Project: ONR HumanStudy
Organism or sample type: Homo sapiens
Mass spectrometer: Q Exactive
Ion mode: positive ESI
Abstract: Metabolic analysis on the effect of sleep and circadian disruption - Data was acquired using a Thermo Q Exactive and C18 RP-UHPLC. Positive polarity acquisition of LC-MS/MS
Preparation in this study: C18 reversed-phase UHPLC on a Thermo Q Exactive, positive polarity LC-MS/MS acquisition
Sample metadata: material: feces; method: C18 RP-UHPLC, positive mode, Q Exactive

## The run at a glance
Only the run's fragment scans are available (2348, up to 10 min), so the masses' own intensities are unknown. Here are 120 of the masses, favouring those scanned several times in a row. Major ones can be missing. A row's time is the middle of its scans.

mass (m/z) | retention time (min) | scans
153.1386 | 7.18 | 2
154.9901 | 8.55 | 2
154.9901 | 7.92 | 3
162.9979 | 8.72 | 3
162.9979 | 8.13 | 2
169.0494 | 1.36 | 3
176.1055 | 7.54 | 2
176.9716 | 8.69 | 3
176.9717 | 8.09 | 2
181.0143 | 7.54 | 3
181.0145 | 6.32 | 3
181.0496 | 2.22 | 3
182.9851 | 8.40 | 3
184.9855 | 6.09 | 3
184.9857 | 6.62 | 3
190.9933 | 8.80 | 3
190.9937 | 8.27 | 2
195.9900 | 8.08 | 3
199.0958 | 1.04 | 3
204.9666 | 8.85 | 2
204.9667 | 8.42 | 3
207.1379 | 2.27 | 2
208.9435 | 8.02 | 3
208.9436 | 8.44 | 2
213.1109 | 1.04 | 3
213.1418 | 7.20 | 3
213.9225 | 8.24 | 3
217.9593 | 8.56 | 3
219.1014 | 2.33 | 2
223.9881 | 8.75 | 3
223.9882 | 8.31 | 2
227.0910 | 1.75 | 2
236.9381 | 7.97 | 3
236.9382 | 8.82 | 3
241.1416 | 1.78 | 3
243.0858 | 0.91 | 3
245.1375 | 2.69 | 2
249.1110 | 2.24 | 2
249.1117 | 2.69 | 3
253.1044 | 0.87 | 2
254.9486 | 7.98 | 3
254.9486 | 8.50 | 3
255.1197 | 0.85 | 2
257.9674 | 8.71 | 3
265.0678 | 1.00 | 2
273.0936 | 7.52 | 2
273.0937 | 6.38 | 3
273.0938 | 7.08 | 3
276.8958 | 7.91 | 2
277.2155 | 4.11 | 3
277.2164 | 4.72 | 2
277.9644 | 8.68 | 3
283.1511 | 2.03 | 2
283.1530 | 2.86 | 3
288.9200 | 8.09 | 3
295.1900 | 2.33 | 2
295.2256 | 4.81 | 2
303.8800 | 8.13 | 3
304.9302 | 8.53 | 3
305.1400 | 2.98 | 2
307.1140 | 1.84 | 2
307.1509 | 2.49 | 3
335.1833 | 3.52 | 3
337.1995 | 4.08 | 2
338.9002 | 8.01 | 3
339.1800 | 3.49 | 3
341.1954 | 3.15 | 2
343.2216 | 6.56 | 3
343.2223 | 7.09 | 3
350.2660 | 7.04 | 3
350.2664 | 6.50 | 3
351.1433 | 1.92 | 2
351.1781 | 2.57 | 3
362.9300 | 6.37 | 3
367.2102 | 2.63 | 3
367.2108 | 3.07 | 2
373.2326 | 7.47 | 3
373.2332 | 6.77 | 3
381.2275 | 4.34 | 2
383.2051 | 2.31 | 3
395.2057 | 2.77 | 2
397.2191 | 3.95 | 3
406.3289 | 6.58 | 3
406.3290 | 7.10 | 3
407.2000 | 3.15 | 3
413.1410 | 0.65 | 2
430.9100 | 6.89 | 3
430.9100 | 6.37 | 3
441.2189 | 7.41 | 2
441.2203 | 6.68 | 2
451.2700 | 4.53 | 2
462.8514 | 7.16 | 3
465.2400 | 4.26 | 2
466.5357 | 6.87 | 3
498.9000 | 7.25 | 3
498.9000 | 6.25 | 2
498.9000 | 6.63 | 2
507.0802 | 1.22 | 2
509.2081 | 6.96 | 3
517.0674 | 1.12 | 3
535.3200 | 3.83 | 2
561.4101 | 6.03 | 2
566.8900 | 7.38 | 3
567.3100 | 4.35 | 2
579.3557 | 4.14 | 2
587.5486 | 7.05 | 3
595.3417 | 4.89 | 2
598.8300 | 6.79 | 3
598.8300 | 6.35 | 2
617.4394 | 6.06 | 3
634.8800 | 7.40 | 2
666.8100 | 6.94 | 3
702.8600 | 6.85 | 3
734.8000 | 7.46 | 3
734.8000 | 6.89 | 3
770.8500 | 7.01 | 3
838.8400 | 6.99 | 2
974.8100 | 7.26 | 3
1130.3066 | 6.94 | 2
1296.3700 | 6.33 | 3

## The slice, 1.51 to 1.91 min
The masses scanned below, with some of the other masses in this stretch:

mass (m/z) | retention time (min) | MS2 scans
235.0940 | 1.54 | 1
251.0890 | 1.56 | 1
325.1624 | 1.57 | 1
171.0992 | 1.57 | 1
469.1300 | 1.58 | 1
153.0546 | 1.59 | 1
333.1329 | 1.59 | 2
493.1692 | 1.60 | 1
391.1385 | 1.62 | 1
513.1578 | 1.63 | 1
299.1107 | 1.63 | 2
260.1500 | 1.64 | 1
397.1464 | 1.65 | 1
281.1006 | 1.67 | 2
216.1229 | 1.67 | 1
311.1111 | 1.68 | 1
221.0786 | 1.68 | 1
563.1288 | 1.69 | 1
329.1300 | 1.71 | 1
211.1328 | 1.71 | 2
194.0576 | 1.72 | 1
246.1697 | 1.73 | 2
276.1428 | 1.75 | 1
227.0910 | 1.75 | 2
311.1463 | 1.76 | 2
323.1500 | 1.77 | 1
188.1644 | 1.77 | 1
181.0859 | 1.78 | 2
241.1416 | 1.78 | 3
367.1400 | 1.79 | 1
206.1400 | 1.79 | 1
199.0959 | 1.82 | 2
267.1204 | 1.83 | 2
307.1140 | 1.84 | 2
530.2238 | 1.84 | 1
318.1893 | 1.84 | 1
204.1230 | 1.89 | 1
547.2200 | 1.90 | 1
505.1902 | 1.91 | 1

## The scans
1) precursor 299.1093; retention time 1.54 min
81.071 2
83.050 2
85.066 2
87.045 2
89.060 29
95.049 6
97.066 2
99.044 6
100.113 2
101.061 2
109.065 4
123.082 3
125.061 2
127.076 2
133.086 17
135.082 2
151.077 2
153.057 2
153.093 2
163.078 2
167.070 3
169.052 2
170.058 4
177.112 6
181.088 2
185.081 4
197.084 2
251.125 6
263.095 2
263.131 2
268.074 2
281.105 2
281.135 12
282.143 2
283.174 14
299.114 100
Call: Tentative composition C14H19O7+. This scan alone may not settle the call. Estimated probability 0.78.
Annotated peaks: 81.071 = C6H9+ | 83.050 = C5H7O+ | 85.066 = C5H9O+ | 87.045 = C4H7O2+ | 89.060 = C4H9O2+ | 95.049 = C6H7O+ | 97.066 = C6H9O+ | 99.044 = C5H7O2+ | 101.061 = C5H9O2+ | 109.065 = C7H9O+ | 125.061 = C7H9O2+ | 127.076 = C7H11O2+ | 133.086 = C6H13O3+ | 153.093 = C9H13O2+ | 167.070 = C9H11O3+ | 185.081 = C9H13O4+ | 299.114 = C14H19O7+ precursor

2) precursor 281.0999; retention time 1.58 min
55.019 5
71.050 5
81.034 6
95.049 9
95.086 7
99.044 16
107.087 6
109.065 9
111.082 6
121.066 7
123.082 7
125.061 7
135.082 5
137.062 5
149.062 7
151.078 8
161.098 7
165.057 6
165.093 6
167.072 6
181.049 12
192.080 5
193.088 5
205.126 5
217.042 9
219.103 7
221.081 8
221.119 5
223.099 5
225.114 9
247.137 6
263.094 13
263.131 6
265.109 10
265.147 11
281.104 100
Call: Tentative composition C14H17O6+. This scan alone may not settle the call. Estimated probability 0.82.
Annotated peaks: 55.019 = C3H3O+ | 71.050 = C4H7O+ | 81.034 = C5H5O+ | 95.049 = C6H7O+ | 95.086 = C7H11+ | 99.044 = C5H7O2+ | 107.087 = C8H11+ | 109.065 = C7H9O+ | 111.082 = C7H11O+ | 121.066 = C8H9O+ | 125.061 = C7H9O2+ | 167.072 = C9H11O3+ | 181.049 = C9H9O4+ | 193.088 = C11H13O3+ (loss of C3H4O3) | 219.103 = C13H15O3+ (loss of CH2O3) | 221.081 = C12H13O4+ (loss of C2H4O2) | 223.099 = C12H15O4+ (loss of C2H2O2) | 225.114 = C12H17O4+ (loss of C2O2) | 281.104 = C14H17O6+ precursor

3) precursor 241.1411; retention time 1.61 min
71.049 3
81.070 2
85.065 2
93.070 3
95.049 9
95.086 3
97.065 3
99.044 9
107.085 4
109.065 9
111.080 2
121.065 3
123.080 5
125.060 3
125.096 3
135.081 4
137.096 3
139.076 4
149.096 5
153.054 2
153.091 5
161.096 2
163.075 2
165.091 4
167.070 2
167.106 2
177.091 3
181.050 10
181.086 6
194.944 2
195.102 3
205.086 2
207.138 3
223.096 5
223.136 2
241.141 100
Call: Tentative composition C13H21O4+. This scan alone may not settle the call. Estimated probability 0.86.
Ranked candidates for C13H20O4 [M+H]+: 0.08 tridecane-2,5,8,11-tetrone, CCC(=O)CCC(=O)CCC(=O)CCC(C)=O | 0.05 tridecane-2,5,8,12-tetrone, CC(=O)CCCC(=O)CCC(=O)CCC(C)=O | 0.05 tridecane-2,5,9,12-tetrone, CC(=O)CCC(=O)CCCC(=O)CCC(C)=O | 0.82 other
Annotated peaks: 71.049 = C4H7O+ | 81.070 = C6H9+ | 85.065 = C5H9O+ | 93.070 = C7H9+ | 95.049 = C6H7O+ | 95.086 = C7H11+ | 97.065 = C6H9O+ | 99.044 = C5H7O2+ | 107.085 = C8H11+ | 109.065 = C7H9O+ | 111.080 = C7H11O+ | 121.065 = C8H9O+ | 125.060 = C7H9O2+ | 137.096 = C9H13O+ | 139.076 = C8H11O2+ | 149.096 = C10H13O+ (loss of C3H8O3) | 153.054 = C8H9O3+ (loss of C5H12O) | 153.091 = C9H13O2+ (loss of C4H8O2) | 161.096 = C11H13O+ | 163.075 = C10H11O2+ | 165.091 = C10H13O2+ (loss of C3H8O2) | 167.070 = C9H11O3+ (loss of C4H10O) | 167.106 = C10H15O2+ (loss of C3H6O2) | 177.091 = C11H13O2+ | 181.086 = C10H13O3+ (loss of C3H8O) | 195.102 = C11H15O3+ (loss of C2H6O) | 241.141 = C13H21O4+ precursor

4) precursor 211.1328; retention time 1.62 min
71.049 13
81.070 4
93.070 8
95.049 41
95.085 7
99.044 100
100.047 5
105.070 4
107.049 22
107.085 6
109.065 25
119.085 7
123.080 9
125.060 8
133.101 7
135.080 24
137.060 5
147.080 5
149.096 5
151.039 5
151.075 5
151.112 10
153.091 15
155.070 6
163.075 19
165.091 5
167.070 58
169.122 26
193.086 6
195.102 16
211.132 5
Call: Ion C12H19O3+, likely [M+H]+ of C12H18O3; structure open. Estimated probability 0.96.
Annotated peaks: 71.049 = C4H7O+ | 81.070 = C6H9+ | 93.070 = C7H9+ | 95.049 = C6H7O+ | 95.085 = C7H11+ | 99.044 = C5H7O2+ | 105.070 = C8H9+ | 107.049 = C7H7O+ | 107.085 = C8H11+ | 109.065 = C7H9O+ | 119.085 = C9H11+ (loss of C3H8O3) | 125.060 = C7H9O2+ (loss of C5H10O) | 133.101 = C10H13+ (loss of C2H6O3) | 137.060 = C8H9O2+ (loss of C4H10O) | 147.080 = C10H11O+ | 149.096 = C10H13O+ (loss of C2H6O2) | 151.075 = C9H11O2+ (loss of C3H8O) | 151.112 = C10H15O+ (loss of C2H4O2) | 153.091 = C9H13O2+ (loss of C3H6O) | 155.070 = C8H11O3+ (loss of C4H8) | 163.075 = C10H11O2+ | 165.091 = C10H13O2+ (loss of C2H6O) | 167.070 = C9H11O3+ (loss of C3H8) | 169.122 = C10H17O2+ (loss of C2H2O) | 195.102 = C11H15O3+ (loss of CH4) | 211.132 = C12H19O3+ precursor

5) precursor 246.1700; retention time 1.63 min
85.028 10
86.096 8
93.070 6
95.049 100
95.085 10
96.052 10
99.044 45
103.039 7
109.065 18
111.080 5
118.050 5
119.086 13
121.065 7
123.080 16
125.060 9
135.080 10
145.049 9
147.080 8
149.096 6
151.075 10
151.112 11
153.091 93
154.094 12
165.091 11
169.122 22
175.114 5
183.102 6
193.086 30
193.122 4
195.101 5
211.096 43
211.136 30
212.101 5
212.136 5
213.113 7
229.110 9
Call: Ion C12H24NO4+, likely [M+NH4]+ of C12H20O4; structure open. Estimated probability 0.93.
Annotated peaks: 85.028 = C4H5O2+ | 93.070 = C7H9+ | 95.049 = C6H7O+ | 95.085 = C7H11+ | 99.044 = C5H7O2+ | 103.039 = C4H7O3+ | 109.065 = C7H9O+ | 111.080 = C7H11O+ | 119.086 = C9H11+ | 121.065 = C8H9O+ | 125.060 = C7H9O2+ | 145.049 = C6H9O4+ | 147.080 = C10H11O+ | 149.096 = C10H13O+ | 151.075 = C9H11O2+ | 151.112 = C10H15O+ | 153.091 = C9H13O2+ | 165.091 = C10H13O2+ | 169.122 = C10H17O2+ (loss of C2H7NO2) | 183.102 = C10H15O3+ | 193.122 = C12H17O2+ (loss of 2 H2O + NH3)

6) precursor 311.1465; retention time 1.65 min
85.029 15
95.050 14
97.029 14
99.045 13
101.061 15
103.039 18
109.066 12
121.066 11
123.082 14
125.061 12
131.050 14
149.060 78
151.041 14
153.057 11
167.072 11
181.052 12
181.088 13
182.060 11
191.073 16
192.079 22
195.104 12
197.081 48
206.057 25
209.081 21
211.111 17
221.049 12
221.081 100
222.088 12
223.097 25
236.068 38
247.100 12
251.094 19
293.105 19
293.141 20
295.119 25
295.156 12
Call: Low-mass fragments fit 125.061 C7H9O2+, 103.039 C4H7O3+, 85.029 C4H5O2+. Formula candidates: C16H23O6+ 0.21. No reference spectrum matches.

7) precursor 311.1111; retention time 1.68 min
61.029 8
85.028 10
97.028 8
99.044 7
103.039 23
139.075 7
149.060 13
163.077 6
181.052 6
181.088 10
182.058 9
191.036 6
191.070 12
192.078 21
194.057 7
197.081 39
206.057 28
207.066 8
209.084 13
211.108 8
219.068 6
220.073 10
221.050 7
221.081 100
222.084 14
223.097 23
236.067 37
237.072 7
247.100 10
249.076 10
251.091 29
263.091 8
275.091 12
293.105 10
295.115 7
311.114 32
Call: Ion formula C15H19O7+; adduct and structure open. Estimated probability 0.99.
Annotated peaks: 61.029 = C2H5O2+ | 85.028 = C4H5O2+ | 97.028 = C5H5O2+ | 99.044 = C5H7O2+ | 103.039 = C4H7O3+ | 139.075 = C8H11O2+ | 149.060 = C9H9O2+ | 191.070 = C11H11O3+ | 197.081 = C10H13O4+ | 207.066 = C11H11O4+ | 221.081 = C12H13O4+ (loss of C3H6O3) | 223.097 = C12H15O4+ (loss of C3H4O3) | 249.076 = C13H13O5+ (loss of C2H6O2) | 251.091 = C13H15O5+ (loss of C2H4O2) | 263.091 = C14H15O5+ (loss of CH4O2) | 275.091 = C15H15O5+ (loss of 2 H2O) | 311.114 = C15H19O7+ precursor

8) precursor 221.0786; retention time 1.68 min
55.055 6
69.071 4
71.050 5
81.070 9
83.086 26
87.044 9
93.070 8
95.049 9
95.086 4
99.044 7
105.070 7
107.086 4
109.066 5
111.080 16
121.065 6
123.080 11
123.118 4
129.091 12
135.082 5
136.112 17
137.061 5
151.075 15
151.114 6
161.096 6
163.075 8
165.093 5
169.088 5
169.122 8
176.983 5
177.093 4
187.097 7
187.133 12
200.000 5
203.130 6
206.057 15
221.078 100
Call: Ion C10H14NaO4+, likely [M+Na]+ of C10H14O4; structure open. Estimated probability 0.91.
Annotated peaks: 55.055 = C4H7+ | 69.071 = C5H9+ | 71.050 = C4H7O+ | 81.070 = C6H9+ | 83.086 = C6H11+ | 87.044 = C4H7O2+ | 93.070 = C7H9+ | 95.049 = C6H7O+ | 95.086 = C7H11+ | 99.044 = C5H7O2+ | 105.070 = C8H9+ | 107.086 = C8H11+ | 109.066 = C7H9O+ | 111.080 = C7H11O+ | 121.065 = C8H9O+ | 129.091 = C7H13O2+ (loss of C3HNaO2) | 137.061 = C8H9O2+ (loss of C2H5NaO2) | 151.075 = C9H11O2+ (loss of CH3NaO2) | 163.075 = C10H11O2+ | 221.078 = C10H14NaO4+ precursor

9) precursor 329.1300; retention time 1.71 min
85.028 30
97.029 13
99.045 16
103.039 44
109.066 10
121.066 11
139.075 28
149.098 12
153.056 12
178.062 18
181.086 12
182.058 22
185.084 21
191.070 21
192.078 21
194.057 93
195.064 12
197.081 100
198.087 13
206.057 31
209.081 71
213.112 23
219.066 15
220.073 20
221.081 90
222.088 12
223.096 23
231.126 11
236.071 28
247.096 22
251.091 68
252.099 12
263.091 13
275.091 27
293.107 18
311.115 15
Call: Neutral losses: 2 H2O to 293.107. Low-mass fragments fit 103.039 C4H7O3+. Formula: undetermined. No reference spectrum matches.

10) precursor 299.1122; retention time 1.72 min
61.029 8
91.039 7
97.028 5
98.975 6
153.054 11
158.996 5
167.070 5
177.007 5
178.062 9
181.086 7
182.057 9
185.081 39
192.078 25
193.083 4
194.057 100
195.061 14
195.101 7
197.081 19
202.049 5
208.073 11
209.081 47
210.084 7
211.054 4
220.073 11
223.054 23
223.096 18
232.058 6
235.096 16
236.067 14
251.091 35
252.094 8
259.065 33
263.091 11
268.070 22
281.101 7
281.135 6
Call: Ion formula C14H19O7+; adduct and structure open. Estimated probability 0.98.
Annotated peaks: 61.029 = C2H5O2+ | 91.039 = C3H7O3+ | 97.028 = C5H5O2+ | 153.054 = C8H9O3+ | 167.070 = C9H11O3+ | 181.086 = C10H13O3+ | 185.081 = C9H13O4+ | 195.101 = C11H15O3+ | 197.081 = C10H13O4+ | 209.081 = C11H13O4+ (loss of C3H6O3) | 223.096 = C12H15O4+ (loss of C2H4O3) | 235.096 = C13H15O4+ (loss of CH2O2 + H2O) | 251.091 = C13H15O5+ (loss of CH4O2) | 263.091 = C14H15O5+ (loss of 2 H2O) | 281.101 = C14H17O6+ (loss of H2O)

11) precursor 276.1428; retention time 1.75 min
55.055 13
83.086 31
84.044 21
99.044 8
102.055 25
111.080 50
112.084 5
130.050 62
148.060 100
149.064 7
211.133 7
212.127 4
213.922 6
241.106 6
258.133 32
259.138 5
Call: Ion C12H22NO6+, likely [M+H]+ of C12H21NO6; structure open. Estimated probability 0.95. Likely class: Carboxylic acids and derivatives.
Ranked candidates for C12H21NO6 [M+H]+: 0.10 2-(3-hydroxyheptanoylamino)pentanedioic acid, CCCCC(O)CC(=O)NC(CCC(=O)O)C(=O)O (in silico) | 0.08 CCCC(O)CCC(=O)NC(CCC(=O)O)C(=O)O (in silico) | 0.82 other
Annotated peaks: 55.055 = C4H7+ | 83.086 = C6H11+ | 84.044 = C4H6NO+ | 99.044 = C5H7O2+ | 102.055 = C4H8NO2+ | 111.080 = C7H11O+ | 130.050 = C5H8NO3+ | 148.060 = C5H10NO4+ | 212.127 = C11H18NO3+ (loss of CH2O2 + H2O) | 241.106 = C12H17O5+ (loss of H2O + NH3) | 258.133 = C12H20NO5+ (loss of H2O)

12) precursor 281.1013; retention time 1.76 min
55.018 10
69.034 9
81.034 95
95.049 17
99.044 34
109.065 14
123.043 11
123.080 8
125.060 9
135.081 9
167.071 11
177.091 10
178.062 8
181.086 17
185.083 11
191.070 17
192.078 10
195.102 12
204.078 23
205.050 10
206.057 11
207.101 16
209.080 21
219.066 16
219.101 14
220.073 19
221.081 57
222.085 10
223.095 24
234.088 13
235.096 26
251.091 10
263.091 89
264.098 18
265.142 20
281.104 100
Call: Ion formula C14H17O6+; adduct and structure open. Estimated probability 0.99.
Annotated peaks: 55.018 = C3H3O+ | 69.034 = C4H5O+ | 81.034 = C5H5O+ | 95.049 = C6H7O+ | 99.044 = C5H7O2+ | 109.065 = C7H9O+ | 123.043 = C7H7O2+ | 125.060 = C7H9O2+ | 167.071 = C9H11O3+ | 177.091 = C11H13O2+ | 181.086 = C10H13O3+ | 191.070 = C11H11O3+ (loss of C3H6O3) | 195.102 = C11H15O3+ (loss of C3H2O3) | 205.050 = C11H9O4+ (loss of C3H8O2) | 207.101 = C12H15O3+ (loss of C2H2O3) | 209.080 = C11H13O4+ (loss of C3H4O2) | 219.066 = C12H11O4+ (loss of C2H6O2) | 219.101 = C13H15O3+ (loss of CH2O3) | 221.081 = C12H13O4+ (loss of C2H4O2) | 223.095 = C12H15O4+ (loss of C2H2O2) | 235.096 = C13H15O4+ (loss of CH2O2) | 251.091 = C13H15O5+ (loss of CH2O) | 263.091 = C14H15O5+ (loss of H2O) | 281.104 = C14H17O6+ precursor

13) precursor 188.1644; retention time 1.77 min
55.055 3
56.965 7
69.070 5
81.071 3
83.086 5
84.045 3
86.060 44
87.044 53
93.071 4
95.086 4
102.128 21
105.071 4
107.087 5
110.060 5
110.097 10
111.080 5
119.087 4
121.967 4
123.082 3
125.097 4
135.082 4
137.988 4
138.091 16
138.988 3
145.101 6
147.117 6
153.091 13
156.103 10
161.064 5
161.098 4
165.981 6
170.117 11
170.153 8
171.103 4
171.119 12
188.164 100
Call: Ion C10H22NO2+, likely [M+H]+ of C10H21NO2; structure open. Estimated probability 0.97.
Ranked candidates for C10H21NO2 [M+H]+: 0.15 4-(hexylamino)butanoic acid, CCCCCCNCCCC(=O)O | 0.85 other
Annotated peaks: 55.055 = C4H7+ | 69.070 = C5H9+ | 81.071 = C6H9+ | 83.086 = C6H11+ | 84.045 = C4H6NO+ | 86.060 = C4H8NO+ | 87.044 = C4H7O2+ | 93.071 = C7H9+ | 95.086 = C7H11+ | 102.128 = C6H16N+ (loss of C4H6O2) | 107.087 = C8H11+ | 110.097 = C7H12N+ | 111.080 = C7H11O+ | 170.153 = C10H20NO+ (loss of H2O) | 188.164 = C10H22NO2+ precursor

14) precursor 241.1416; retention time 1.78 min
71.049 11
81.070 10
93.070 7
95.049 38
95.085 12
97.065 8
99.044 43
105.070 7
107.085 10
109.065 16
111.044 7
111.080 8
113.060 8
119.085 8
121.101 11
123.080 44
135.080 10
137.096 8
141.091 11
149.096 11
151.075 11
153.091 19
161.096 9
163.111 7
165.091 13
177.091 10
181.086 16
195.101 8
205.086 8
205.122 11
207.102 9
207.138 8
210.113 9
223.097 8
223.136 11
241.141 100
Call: Ion formula C13H21O4+; adduct and structure open. Estimated probability 0.99.
Ranked candidates for C13H20O4 [M+H]+: 0.10 tridecane-2,5,8,11-tetrone, CCC(=O)CCC(=O)CCC(=O)CCC(C)=O | 0.06 tridecane-2,5,8,12-tetrone, CC(=O)CCCC(=O)CCC(=O)CCC(C)=O | 0.06 tridecane-2,5,9,12-tetrone, CC(=O)CCC(=O)CCCC(=O)CCC(C)=O | 0.78 other
Annotated peaks: 71.049 = C4H7O+ | 81.070 = C6H9+ | 93.070 = C7H9+ | 95.049 = C6H7O+ | 95.085 = C7H11+ | 97.065 = C6H9O+ | 99.044 = C5H7O2+ | 105.070 = C8H9+ | 107.085 = C8H11+ | 109.065 = C7H9O+ | 111.044 = C6H7O2+ | 111.080 = C7H11O+ | 113.060 = C6H9O2+ | 119.085 = C9H11+ | 137.096 = C9H13O+ | 141.091 = C8H13O2+ | 149.096 = C10H13O+ (loss of C3H8O3) | 151.075 = C9H11O2+ (loss of C4H10O2) | 153.091 = C9H13O2+ (loss of C4H8O2) | 161.096 = C11H13O+ | 163.111 = C11H15O+ (loss of C2H6O3) | 165.091 = C10H13O2+ (loss of C3H8O2) | 177.091 = C11H13O2+ | 181.086 = C10H13O3+ (loss of C3H8O) | 195.101 = C11H15O3+ (loss of C2H6O) | 205.122 = C13H17O2+ (loss of 2 H2O) | 207.102 = C12H15O3+ | 241.141 = C13H21O4+ precursor

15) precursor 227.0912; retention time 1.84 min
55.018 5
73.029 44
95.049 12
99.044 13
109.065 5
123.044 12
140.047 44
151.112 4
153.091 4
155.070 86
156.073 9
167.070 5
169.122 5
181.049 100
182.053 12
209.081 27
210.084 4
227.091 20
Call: Tentatively COc1cc(C(=O)CCO)cc(OC)c1O or a related isomer (C11H14O5, [M+H]+). Estimated probability 0.51. Likely class: Organooxygen compounds.
Ranked candidates for C11H14O5 [M+H]+: 0.27 COc1cc(C(=O)CCO)cc(OC)c1O | 0.03 COc1cc(C(=O)CCO)cc(CO)c1O | 0.70 other
Annotated peaks: 55.018 = C3H3O+ | 73.029 = C3H5O2+ | 95.049 = C6H7O+ | 99.044 = C5H7O2+ | 109.065 = C7H9O+ | 123.044 = C7H7O2+ | 153.091 = C9H13O2+ (loss of C2H2O3) | 155.070 = C8H11O3+ (loss of C3H4O2) | 167.070 = C9H11O3+ (loss of C2H4O2) | 181.049 = C9H9O4+ (loss of C2H6O) | 209.081 = C11H13O4+ (loss of H2O) | 227.091 = C11H15O5+ precursor

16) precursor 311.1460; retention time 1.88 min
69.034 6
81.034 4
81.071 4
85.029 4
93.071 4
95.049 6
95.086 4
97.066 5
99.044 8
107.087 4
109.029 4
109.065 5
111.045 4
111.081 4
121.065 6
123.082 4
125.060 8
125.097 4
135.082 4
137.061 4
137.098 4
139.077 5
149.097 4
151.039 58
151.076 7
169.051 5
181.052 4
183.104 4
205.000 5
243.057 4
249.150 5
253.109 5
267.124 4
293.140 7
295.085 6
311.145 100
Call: Ion C14H24NaO6+, likely [M+Na]+ of C14H24O6; structure open. Estimated probability 0.75.
Annotated peaks: 69.034 = C4H5O+ | 81.034 = C5H5O+ | 81.071 = C6H9+ | 85.029 = C4H5O2+ | 93.071 = C7H9+ | 95.049 = C6H7O+ | 95.086 = C7H11+ | 97.066 = C6H9O+ | 99.044 = C5H7O2+ | 107.087 = C8H11+ | 109.029 = C6H5O2+ | 109.065 = C7H9O+ | 111.045 = C6H7O2+ | 111.081 = C7H11O+ | 121.065 = C8H9O+ | 125.060 = C7H9O2+ | 137.061 = C8H9O2+ | 149.097 = C10H13O+ | 151.039 = C8H7O3+ | 151.076 = C9H11O2+ | 169.051 = C8H9O4+ | 311.145 = C14H24NaO6+ precursor

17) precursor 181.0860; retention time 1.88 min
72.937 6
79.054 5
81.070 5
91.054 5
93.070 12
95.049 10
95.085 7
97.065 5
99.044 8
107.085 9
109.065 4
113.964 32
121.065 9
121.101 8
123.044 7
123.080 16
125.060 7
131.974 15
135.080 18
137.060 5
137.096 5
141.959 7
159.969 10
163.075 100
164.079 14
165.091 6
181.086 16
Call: Ion formula C10H13O3+; adduct and structure open. Estimated probability 0.99.
Annotated peaks: 79.054 = C6H7+ | 81.070 = C6H9+ | 91.054 = C7H7+ (loss of C3H6O3) | 93.070 = C7H9+ (loss of C3H4O3) | 95.049 = C6H7O+ (loss of C4H6O2) | 95.085 = C7H11+ (loss of C3H2O3) | 97.065 = C6H9O+ (loss of C4H4O2) | 99.044 = C5H7O2+ (loss of C5H6O) | 107.085 = C8H11+ (loss of C2H2O3) | 109.065 = C7H9O+ (loss of C3H4O2) | 121.065 = C8H9O+ (loss of C2H4O2) | 123.044 = C7H7O2+ (loss of C3H6O) | 125.060 = C7H9O2+ (loss of C3H4O) | 137.060 = C8H9O2+ (loss of C2H4O) | 137.096 = C9H13O+ (loss of CO2) | 163.075 = C10H11O2+ (loss of H2O) | 181.086 = C10H13O3+ precursor

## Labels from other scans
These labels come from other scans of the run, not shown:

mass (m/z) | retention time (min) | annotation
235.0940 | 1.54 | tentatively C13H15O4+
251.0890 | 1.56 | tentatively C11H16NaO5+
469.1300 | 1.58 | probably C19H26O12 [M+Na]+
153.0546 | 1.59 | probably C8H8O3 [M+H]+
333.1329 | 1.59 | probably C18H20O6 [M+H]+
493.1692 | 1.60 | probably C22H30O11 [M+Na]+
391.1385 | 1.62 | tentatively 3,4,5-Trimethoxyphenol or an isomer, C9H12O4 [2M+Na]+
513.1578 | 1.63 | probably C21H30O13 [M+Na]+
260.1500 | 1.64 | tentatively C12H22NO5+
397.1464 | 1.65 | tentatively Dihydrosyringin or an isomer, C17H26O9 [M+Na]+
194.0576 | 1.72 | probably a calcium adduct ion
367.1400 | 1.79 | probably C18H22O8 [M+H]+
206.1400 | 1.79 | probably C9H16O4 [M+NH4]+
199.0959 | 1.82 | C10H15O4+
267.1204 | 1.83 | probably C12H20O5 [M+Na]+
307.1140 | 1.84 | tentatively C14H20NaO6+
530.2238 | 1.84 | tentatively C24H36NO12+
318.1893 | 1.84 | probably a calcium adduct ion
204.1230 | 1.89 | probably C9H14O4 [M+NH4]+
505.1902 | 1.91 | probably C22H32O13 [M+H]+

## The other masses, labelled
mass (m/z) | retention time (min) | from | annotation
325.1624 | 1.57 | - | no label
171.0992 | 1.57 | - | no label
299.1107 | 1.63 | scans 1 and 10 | tentatively C14H19O7+
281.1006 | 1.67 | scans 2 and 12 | tentatively C14H17O6+
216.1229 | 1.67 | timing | probably [M+NH4]+ of the molecule that gives 221.0786 (C10H14O4)
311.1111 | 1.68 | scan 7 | C15H19O7+
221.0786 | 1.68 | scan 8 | probably C10H14O4 [M+Na]+
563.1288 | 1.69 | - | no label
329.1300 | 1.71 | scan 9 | no label
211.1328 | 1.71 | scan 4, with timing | probably [M+H-H2O]+ of the molecule that gives 246.1697 (C12H20O4)
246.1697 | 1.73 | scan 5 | probably C12H20O4 [M+NH4]+
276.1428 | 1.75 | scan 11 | probably C12H21NO6 [M+H]+
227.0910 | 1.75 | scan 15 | tentatively COc1cc(C(=O)CCO)cc(OC)c1O or an isomer, C11H14O5 [M+H]+
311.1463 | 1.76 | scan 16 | probably C14H24O6 [M+Na]+
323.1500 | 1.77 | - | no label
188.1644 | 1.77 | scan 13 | probably C10H21NO2 [M+H]+
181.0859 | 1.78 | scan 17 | C10H13O3+
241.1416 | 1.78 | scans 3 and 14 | tentatively C13H21O4+
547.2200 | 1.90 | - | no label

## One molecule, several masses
- At 1.68 min, 2 masses probably come from one molecule, C10H14O4: 221.0786 [M+Na]+ and 216.1229 [M+NH4]+.
- At 1.73 min, 2 masses probably come from one molecule, C12H20O4: 246.1697 [M+NH4]+ and 211.1328 [M+H-H2O]+.